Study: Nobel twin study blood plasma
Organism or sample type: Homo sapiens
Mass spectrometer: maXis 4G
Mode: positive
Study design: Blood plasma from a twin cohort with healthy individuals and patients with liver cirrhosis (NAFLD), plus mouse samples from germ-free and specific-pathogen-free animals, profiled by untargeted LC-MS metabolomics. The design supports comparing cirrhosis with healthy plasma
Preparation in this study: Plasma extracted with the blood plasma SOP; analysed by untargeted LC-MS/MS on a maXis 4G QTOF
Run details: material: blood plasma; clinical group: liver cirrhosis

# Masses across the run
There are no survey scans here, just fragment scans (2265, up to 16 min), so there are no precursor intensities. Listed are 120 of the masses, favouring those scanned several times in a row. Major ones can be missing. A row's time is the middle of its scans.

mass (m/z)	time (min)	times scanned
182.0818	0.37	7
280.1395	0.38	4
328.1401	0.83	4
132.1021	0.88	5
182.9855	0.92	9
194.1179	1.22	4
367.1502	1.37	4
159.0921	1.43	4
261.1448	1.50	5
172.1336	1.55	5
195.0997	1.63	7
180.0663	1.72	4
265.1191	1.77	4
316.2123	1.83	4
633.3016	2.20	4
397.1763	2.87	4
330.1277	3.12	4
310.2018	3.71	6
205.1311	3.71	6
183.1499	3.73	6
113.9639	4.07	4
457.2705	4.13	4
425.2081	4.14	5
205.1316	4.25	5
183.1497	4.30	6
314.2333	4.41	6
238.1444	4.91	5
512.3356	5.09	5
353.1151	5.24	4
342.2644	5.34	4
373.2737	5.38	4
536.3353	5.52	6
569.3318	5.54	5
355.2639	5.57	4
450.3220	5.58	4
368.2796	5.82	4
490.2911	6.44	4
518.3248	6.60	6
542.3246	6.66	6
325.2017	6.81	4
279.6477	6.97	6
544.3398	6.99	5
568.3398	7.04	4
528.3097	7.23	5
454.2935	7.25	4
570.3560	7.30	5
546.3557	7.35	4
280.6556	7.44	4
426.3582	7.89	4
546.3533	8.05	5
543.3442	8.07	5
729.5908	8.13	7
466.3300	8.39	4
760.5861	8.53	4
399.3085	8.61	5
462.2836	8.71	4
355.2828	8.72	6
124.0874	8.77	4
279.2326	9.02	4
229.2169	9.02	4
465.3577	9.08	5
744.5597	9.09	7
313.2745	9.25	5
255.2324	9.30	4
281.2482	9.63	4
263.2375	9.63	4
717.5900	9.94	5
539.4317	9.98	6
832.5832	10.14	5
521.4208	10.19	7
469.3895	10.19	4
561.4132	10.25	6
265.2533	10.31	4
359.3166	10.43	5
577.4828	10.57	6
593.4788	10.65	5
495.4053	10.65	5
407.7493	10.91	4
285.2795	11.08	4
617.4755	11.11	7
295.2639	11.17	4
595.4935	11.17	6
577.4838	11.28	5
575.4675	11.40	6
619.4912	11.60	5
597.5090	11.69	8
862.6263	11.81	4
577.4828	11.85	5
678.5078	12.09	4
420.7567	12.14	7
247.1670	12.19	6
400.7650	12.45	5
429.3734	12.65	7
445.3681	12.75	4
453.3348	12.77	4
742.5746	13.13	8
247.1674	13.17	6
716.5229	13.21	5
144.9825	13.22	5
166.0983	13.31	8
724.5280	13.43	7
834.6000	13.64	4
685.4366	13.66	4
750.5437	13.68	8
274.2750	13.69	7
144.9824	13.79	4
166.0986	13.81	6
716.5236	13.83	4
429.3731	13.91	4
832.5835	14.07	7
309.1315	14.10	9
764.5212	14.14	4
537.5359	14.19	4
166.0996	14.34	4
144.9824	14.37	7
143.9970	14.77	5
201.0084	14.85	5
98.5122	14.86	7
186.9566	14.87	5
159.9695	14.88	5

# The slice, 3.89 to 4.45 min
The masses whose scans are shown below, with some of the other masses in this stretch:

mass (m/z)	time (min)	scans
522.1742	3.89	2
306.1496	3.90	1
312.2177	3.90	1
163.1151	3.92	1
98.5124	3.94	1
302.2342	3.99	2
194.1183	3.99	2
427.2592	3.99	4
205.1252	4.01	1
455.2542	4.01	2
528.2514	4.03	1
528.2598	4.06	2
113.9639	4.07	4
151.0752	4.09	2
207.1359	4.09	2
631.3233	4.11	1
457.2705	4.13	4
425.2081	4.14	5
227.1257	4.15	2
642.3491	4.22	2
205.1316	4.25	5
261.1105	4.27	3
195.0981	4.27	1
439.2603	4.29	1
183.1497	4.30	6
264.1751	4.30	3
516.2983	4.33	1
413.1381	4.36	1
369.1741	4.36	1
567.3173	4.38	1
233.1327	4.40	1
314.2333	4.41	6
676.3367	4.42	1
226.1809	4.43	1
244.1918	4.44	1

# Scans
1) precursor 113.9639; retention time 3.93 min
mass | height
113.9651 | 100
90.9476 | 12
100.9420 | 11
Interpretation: Reads as iron adduct ion (FeC2H4NO+). This scan alone may not settle the call. Confidence 0.94.

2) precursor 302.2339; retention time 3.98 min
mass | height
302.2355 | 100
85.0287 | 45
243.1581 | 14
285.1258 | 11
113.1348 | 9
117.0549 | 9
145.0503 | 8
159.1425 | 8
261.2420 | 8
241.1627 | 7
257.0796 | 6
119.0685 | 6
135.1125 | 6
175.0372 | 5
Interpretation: Fragments with one fitting formula: 117.0549 C5H9O3+, 85.0287 C4H5O2+. No confident formula. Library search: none.

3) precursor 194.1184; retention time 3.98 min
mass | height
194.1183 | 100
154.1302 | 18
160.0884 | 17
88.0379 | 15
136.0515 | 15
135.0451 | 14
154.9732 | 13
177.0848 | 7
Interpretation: Ion formula probably C11H16NO2+. This scan alone may not settle the call.

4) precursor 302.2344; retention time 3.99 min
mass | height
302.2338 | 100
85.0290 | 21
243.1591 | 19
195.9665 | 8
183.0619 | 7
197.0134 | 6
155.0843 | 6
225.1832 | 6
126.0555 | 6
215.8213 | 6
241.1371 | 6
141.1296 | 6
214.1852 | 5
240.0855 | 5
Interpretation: Ion formula C16H32NO4+; adduct and structure open. This scan alone may not settle the call.

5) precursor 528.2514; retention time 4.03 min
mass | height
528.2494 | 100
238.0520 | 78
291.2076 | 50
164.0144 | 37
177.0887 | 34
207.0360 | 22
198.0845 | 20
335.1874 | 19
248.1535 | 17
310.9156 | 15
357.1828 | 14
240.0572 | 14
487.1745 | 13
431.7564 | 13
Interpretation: No confident formula. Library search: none.

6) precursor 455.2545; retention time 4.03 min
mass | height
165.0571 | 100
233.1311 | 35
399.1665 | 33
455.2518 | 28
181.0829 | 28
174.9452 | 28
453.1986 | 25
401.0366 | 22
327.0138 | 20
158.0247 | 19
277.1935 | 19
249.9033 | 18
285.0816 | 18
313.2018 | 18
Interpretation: Ion formula probably C26H35N2O5+. Some main peaks are unassigned, so the spectrum may be mixed.

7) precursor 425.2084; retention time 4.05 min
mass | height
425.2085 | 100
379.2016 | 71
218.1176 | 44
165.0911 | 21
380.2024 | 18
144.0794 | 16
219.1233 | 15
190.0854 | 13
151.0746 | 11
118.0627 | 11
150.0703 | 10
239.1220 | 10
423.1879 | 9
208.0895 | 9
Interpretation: Ion C24H29N2O5+, likely [M+H]+ of C24H28N2O5; structure open. Confidence 0.78.
Fragment ions: 425.2085: C24H29N2O5+ (precursor); 379.2016: C23H27N2O3+ loss of CH2O2; 218.1176: C13H16NO2+; 208.0895: C15H12O+•; 165.0911: C10H13O2+; 151.0746: C9H11O2+

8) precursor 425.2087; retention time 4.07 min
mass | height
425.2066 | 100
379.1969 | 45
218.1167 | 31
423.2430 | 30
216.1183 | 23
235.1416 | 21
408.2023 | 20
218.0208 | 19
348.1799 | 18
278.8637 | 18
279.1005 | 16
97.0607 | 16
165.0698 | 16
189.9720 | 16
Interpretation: Ion formula probably C24H29N2O5+. This scan alone may not settle the call.

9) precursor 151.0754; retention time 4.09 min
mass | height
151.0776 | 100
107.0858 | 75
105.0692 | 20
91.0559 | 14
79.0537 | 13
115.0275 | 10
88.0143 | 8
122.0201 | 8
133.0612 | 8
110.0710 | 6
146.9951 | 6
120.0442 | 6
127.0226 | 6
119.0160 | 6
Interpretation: Neutral losses: CO2 to 107.0858, CH2O2 to 105.0692. Fragments with one fitting formula: 110.0710 C5H8N3+, 107.0858 C8H11+, 79.0537 C6H7+. Ranked ion formulas (unconfirmed): C9H11O2+ 0.42. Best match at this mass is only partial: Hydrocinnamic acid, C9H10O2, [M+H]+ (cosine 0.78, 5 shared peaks).

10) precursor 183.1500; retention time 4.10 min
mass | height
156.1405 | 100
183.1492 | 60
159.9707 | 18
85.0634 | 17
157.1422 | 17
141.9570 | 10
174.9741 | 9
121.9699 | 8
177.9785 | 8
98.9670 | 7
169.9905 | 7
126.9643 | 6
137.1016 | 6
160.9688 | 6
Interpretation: Ion formula C10H19N2O+; adduct and structure open. This scan alone may not settle the call. Some main peaks are unassigned, so the spectrum may be mixed.

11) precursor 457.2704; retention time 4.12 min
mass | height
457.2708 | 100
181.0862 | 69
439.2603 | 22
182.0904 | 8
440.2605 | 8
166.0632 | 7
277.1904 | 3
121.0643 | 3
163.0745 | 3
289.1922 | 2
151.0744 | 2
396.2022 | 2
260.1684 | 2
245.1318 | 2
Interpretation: Ion C26H37N2O5+, likely [M+H]+ of C26H36N2O5; structure open. Confidence 0.83.
Fragment ions: 457.2708: C26H37N2O5+ (precursor); 439.2603: C26H35N2O4+ loss of H2O; 277.1904: C16H25N2O2+ loss of C10H12O3; 181.0862: C10H13O3+; 121.0643: C8H9O+

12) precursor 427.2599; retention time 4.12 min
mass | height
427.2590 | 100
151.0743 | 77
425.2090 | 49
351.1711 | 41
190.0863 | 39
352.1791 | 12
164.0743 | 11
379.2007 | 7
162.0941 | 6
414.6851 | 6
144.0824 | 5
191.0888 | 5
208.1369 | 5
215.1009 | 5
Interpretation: Ion formula probably C25H35N2O4+.

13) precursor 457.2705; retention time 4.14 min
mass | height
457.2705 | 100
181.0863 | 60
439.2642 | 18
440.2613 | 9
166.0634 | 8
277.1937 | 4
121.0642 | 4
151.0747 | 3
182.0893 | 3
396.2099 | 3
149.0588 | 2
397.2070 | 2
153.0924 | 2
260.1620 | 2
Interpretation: Ion formula probably C26H37N2O5+. This scan alone may not settle the call. Confidence 0.79.
Fragment ions: 457.2705: C26H37N2O5+ (precursor); 181.0863: C10H13O3+; 166.0634: C9H10O3+•; 151.0747: C9H11O2+; 121.0642: C8H9O+

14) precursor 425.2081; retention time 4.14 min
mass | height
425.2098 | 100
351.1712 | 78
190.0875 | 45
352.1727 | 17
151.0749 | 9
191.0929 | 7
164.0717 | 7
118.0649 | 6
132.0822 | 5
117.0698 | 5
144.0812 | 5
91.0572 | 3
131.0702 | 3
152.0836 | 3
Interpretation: C24H28N2O5, seen as [M+H]+. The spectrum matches benazepril, CCOC(=O)C(CCc1ccccc1)NC1CCc2ccccc2N(CC(=O)O)C1=O (MSI level 2).
Fragment ions: 425.2098: C24H29N2O5+ (precursor); 351.1712: C21H23N2O3+ from *C(CCc1ccccc1)NC1CCc2ccccc2N(CC(=O)O)C1=O; 190.0875: C11H12NO2+; 164.0717: C9H10NO2+; 144.0812: C10H10N+; 131.0702: C6H11O3+; 118.0649: C8H8N+; 117.0698: C9H9+

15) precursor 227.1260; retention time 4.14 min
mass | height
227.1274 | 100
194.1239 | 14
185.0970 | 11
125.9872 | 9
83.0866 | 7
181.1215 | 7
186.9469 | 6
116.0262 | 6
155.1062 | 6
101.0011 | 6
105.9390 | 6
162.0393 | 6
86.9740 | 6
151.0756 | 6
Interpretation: Neutral losses: CH2O2 to 181.1215. No confident formula. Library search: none.

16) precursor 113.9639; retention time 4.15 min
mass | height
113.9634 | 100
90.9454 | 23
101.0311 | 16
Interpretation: Reads as iron adduct ion (FeC2H4NO+). This scan alone may not settle the call. Confidence 0.94.

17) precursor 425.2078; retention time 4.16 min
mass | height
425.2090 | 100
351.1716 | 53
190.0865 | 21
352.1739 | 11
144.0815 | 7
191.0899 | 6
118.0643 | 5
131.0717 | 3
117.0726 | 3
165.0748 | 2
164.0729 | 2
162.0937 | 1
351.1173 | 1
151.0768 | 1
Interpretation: Putatively benazepril (C24H28N2O5, [M+H]+): CCOC(=O)C(CCc1ccccc1)NC1CCc2ccccc2N(CC(=O)O)C1=O.
Fragment ions: 425.2090: C24H29N2O5+ (precursor); 351.1716: C21H23N2O3+ from *C(CCc1ccccc1)NC1CCc2ccccc2N(CC(=O)O)C1=O; 190.0865: C11H12NO2+; 144.0815: C10H10N+; 118.0643: C8H8N+

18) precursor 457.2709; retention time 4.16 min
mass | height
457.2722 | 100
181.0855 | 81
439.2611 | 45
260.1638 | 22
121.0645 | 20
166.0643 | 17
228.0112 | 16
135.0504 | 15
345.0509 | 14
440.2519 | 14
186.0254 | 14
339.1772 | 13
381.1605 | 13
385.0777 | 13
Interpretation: Ion formula probably C26H37N2O5+.

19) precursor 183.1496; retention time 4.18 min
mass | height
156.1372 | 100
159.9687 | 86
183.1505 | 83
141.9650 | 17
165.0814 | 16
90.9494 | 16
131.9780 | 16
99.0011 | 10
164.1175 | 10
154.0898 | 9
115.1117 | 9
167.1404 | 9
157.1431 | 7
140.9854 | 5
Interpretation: Ion formula C10H19N2O+; adduct and structure open. This scan alone may not settle the call.

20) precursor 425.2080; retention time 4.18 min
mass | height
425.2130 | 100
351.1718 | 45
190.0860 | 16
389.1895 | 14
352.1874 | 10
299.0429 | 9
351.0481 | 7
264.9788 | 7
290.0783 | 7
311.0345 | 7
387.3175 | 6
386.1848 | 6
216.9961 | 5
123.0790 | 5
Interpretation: No confident formula. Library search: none.

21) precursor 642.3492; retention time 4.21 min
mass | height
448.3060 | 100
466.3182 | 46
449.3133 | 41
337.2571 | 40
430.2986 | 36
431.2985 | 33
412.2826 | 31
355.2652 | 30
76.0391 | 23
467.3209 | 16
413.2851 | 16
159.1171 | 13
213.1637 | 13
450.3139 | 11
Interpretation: Ion C32H52NO12+, likely [M+H]+ of C32H51NO12; structure open. Confidence 0.88.
Ranked candidates for C32H51NO12 [M+H]+: 0.09 CC(CCC(=O)NCC(=O)O)C1CCC2C3C(O)CC4CC(OC5OC(C(=O)O)C(O)C(O)C5O)CCC4(C)C3CC(O)C12C; 0.05 CC(CCC(=O)NCC(=O)O)C1CCC2C3CCC4CC(OC5OC(C(=O)O)C(O)C(O)C5O)CC(O)C4(C)C3CC(O)C12C; 0.05 CC(CCC(=O)NCC(=O)O)C1CCC2C3C(OC4OC(C(=O)O)C(O)C(O)C4O)C(O)C4CC(O)CCC4(C)C3CCC12C (in silico); 0.03 CC(CCC(=O)NCC(=O)O)C1CCC2C3C(O)C(OC4OC(C(=O)O)C(O)C(O)C4O)C4CC(O)CCC4(C)C3CCC12C (in silico); 0.78 something else
Fragment ions: 466.3182: C26H44NO6+ loss of C6H8O6; 449.3133: C23H45O8+ loss of C9H7NO4; 448.3060: C26H42NO5+ loss of C6H10O7; 413.2851: C30H37O+; 412.2826: C23H40O6+•; 355.2652: C24H35O2+; 213.1637: C16H21+; 159.1171: C12H15+; 76.0391: C2H6NO2+

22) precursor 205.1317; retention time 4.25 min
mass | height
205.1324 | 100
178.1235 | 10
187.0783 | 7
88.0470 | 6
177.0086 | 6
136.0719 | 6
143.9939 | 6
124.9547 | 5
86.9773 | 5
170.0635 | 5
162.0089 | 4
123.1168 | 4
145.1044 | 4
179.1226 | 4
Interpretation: Ion formula probably C10H18N2NaO+. Another ion of the same compound would help confirm this.

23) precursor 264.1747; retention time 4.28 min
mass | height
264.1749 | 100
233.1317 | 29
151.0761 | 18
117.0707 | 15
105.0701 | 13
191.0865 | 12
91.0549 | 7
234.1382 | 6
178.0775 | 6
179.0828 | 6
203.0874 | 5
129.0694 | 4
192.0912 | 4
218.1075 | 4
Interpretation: Neutral losses: CH5N to 233.1317. Fragments with one fitting formula: 129.0694 C10H9+, 117.0707 C9H9+, 105.0701 C8H9+, 91.0549 C7H7+. Often a marker: 91.0549 (benzyl or tropylium); isomers are possible. No confident formula. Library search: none.

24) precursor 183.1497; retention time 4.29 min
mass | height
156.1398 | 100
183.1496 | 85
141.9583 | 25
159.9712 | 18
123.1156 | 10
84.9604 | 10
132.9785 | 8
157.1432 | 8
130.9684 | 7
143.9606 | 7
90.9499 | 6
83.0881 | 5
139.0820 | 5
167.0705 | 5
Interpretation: Ion formula C10H19N2O+; adduct and structure open. This scan alone may not settle the call.

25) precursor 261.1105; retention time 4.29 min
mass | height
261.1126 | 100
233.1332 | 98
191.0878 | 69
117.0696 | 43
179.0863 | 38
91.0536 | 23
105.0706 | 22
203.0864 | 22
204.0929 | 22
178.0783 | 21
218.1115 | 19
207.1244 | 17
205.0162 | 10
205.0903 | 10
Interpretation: Fragments with one fitting formula: 117.0696 C9H9+, 105.0706 C8H9+, 91.0536 C7H7+. Often a marker: 91.0536 (benzyl or tropylium); isomers are possible. No confident formula. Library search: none.

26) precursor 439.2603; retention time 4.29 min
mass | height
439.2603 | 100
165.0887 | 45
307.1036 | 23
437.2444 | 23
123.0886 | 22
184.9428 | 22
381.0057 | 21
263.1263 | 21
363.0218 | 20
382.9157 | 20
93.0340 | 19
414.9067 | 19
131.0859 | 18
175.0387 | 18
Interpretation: Fragments with one fitting formula: 131.0859 C10H11+, 93.0340 C6H5O+. No confident formula. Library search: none.

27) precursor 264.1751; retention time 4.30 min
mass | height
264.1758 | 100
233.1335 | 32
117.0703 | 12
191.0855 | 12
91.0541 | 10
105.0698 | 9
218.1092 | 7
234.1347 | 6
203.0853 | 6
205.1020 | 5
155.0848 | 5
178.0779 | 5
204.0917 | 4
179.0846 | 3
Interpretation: Ion formula C19H22N+; adduct and structure open. Confidence 1.00.
Fragment ions: 264.1758: C19H22N+ (precursor); 233.1335: C18H17+ loss of CH5N; 218.1092: C17H14+•; 205.1020: C16H13+ loss of C3H9N; 191.0855: C15H11+ loss of C4H11N; 178.0779: C14H10+•; 155.0848: C12H11+ loss of C7H11N; 117.0703: C9H9+ loss of C10H13N; 105.0698: C8H9+ loss of C11H13N; 91.0541: C7H7+ loss of C12H15N

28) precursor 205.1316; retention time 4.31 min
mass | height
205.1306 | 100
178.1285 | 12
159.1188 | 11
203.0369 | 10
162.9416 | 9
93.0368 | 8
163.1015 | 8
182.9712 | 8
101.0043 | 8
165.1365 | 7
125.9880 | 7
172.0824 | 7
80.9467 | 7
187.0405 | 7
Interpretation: Ion formula probably C10H18N2NaO+. Another ion of the same compound would help confirm this.

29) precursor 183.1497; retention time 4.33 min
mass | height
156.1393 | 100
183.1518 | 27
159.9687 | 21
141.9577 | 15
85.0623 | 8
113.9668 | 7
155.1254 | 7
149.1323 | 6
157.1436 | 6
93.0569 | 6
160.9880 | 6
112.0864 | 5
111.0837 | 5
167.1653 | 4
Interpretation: Ion C10H19N2O+, likely [M+H]+ of C10H18N2O; structure open. This scan alone may not settle the call. Confidence 0.92.
Fragment ions: 156.1393: C9H18NO+ loss of HCN

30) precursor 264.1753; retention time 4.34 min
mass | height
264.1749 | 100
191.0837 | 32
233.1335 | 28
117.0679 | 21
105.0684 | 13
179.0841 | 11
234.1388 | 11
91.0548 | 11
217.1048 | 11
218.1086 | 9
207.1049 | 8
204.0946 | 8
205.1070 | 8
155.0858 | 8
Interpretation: Ion formula C19H22N+; adduct and structure open. This scan alone may not settle the call.

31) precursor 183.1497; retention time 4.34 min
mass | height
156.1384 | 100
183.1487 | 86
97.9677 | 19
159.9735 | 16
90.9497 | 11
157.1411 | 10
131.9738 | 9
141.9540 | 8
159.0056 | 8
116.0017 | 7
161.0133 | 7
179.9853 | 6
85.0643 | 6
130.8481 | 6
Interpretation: Ion formula probably C10H19N2O+. Confidence 0.76.
Fragment ions: 183.1487: C10H19N2O+ (precursor); 156.1384: C9H18NO+ loss of HCN; 85.0643: C5H9O+ loss of C5H10N2

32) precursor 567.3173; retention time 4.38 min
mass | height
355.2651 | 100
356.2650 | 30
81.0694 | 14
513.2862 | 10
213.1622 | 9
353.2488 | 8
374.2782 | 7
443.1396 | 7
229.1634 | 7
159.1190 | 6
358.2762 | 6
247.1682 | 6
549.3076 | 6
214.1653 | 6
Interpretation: Ion formula C30H47O10+; adduct and structure open. Confidence 1.00. Likely class: Steroids and steroid derivatives.
Fragment ions: 549.3076: C30H45O9+ loss of H2O; 513.2862: C30H41O7+ loss of 3 H2O; 355.2651: C24H35O2+; 353.2488: C24H33O2+; 81.0694: C6H9+

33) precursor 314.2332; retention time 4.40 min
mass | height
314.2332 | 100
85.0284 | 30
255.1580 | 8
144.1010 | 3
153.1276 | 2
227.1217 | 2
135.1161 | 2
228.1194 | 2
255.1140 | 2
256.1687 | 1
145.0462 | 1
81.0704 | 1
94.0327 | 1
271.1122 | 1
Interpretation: [M+H]+ of CAR 10:1, C17H31NO4 (rule-based lipid annotation).
Fragment ions: 314.2332: C17H32NO4+ (precursor); 153.1276: C10H17O+ loss of C7H15NO3; 135.1161: C10H15+ loss of C7H17NO4; 85.0284: C4H5O2+

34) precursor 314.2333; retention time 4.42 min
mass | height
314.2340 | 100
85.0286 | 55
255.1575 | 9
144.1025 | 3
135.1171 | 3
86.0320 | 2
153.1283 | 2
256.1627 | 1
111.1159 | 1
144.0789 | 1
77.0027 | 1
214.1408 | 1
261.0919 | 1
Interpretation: acylcarnitine; CAR 10:1; C17H31NO4; [M+H]+.
Fragment ions: 314.2340: C17H32NO4+ (precursor); 144.1025: C7H14NO2+ loss of C10H18O2; 135.1171: C10H15+ loss of C7H17NO4; 85.0286: C4H5O2+

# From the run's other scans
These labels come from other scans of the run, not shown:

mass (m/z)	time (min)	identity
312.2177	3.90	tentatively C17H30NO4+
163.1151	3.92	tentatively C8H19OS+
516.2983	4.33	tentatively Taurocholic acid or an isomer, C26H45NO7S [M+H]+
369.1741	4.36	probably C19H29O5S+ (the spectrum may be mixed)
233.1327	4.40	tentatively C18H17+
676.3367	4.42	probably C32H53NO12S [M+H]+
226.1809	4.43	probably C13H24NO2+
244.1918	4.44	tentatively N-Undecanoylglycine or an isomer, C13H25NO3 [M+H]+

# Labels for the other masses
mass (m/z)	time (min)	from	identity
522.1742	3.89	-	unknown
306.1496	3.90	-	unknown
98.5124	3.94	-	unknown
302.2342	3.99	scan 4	probably C16H32NO4+
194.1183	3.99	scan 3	tentatively C11H16NO2+
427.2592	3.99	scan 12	tentatively C25H35N2O4+
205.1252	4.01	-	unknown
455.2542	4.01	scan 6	tentatively C26H35N2O5+ (the spectrum may be mixed)
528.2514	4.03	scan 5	unknown
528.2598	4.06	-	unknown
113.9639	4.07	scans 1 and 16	probably an iron adduct ion
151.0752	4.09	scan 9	unknown
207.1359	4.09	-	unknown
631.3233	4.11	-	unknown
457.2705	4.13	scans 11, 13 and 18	probably C26H36N2O5 [M+H]+
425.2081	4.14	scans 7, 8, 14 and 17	putatively benazepril, C24H28N2O5 [M+H]+
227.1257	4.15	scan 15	unknown
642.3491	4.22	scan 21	probably C32H51NO12 [M+H]+
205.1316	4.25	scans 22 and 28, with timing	probably [M+Na]+ of the molecule that gives 183.1497 (C10H18N2O)
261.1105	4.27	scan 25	unknown
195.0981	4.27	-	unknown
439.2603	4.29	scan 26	unknown
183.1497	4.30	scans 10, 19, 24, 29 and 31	probably C10H18N2O [M+H]+
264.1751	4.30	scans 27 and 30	C19H22N+
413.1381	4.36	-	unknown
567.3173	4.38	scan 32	C30H47O10+
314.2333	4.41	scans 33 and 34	CAR 10:1, C17H31NO4 [M+H]+

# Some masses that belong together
- At 4.30 min, 2 masses probably come from one molecule, C10H18N2O: 183.1497 [M+H]+ and 205.1316 [M+Na]+.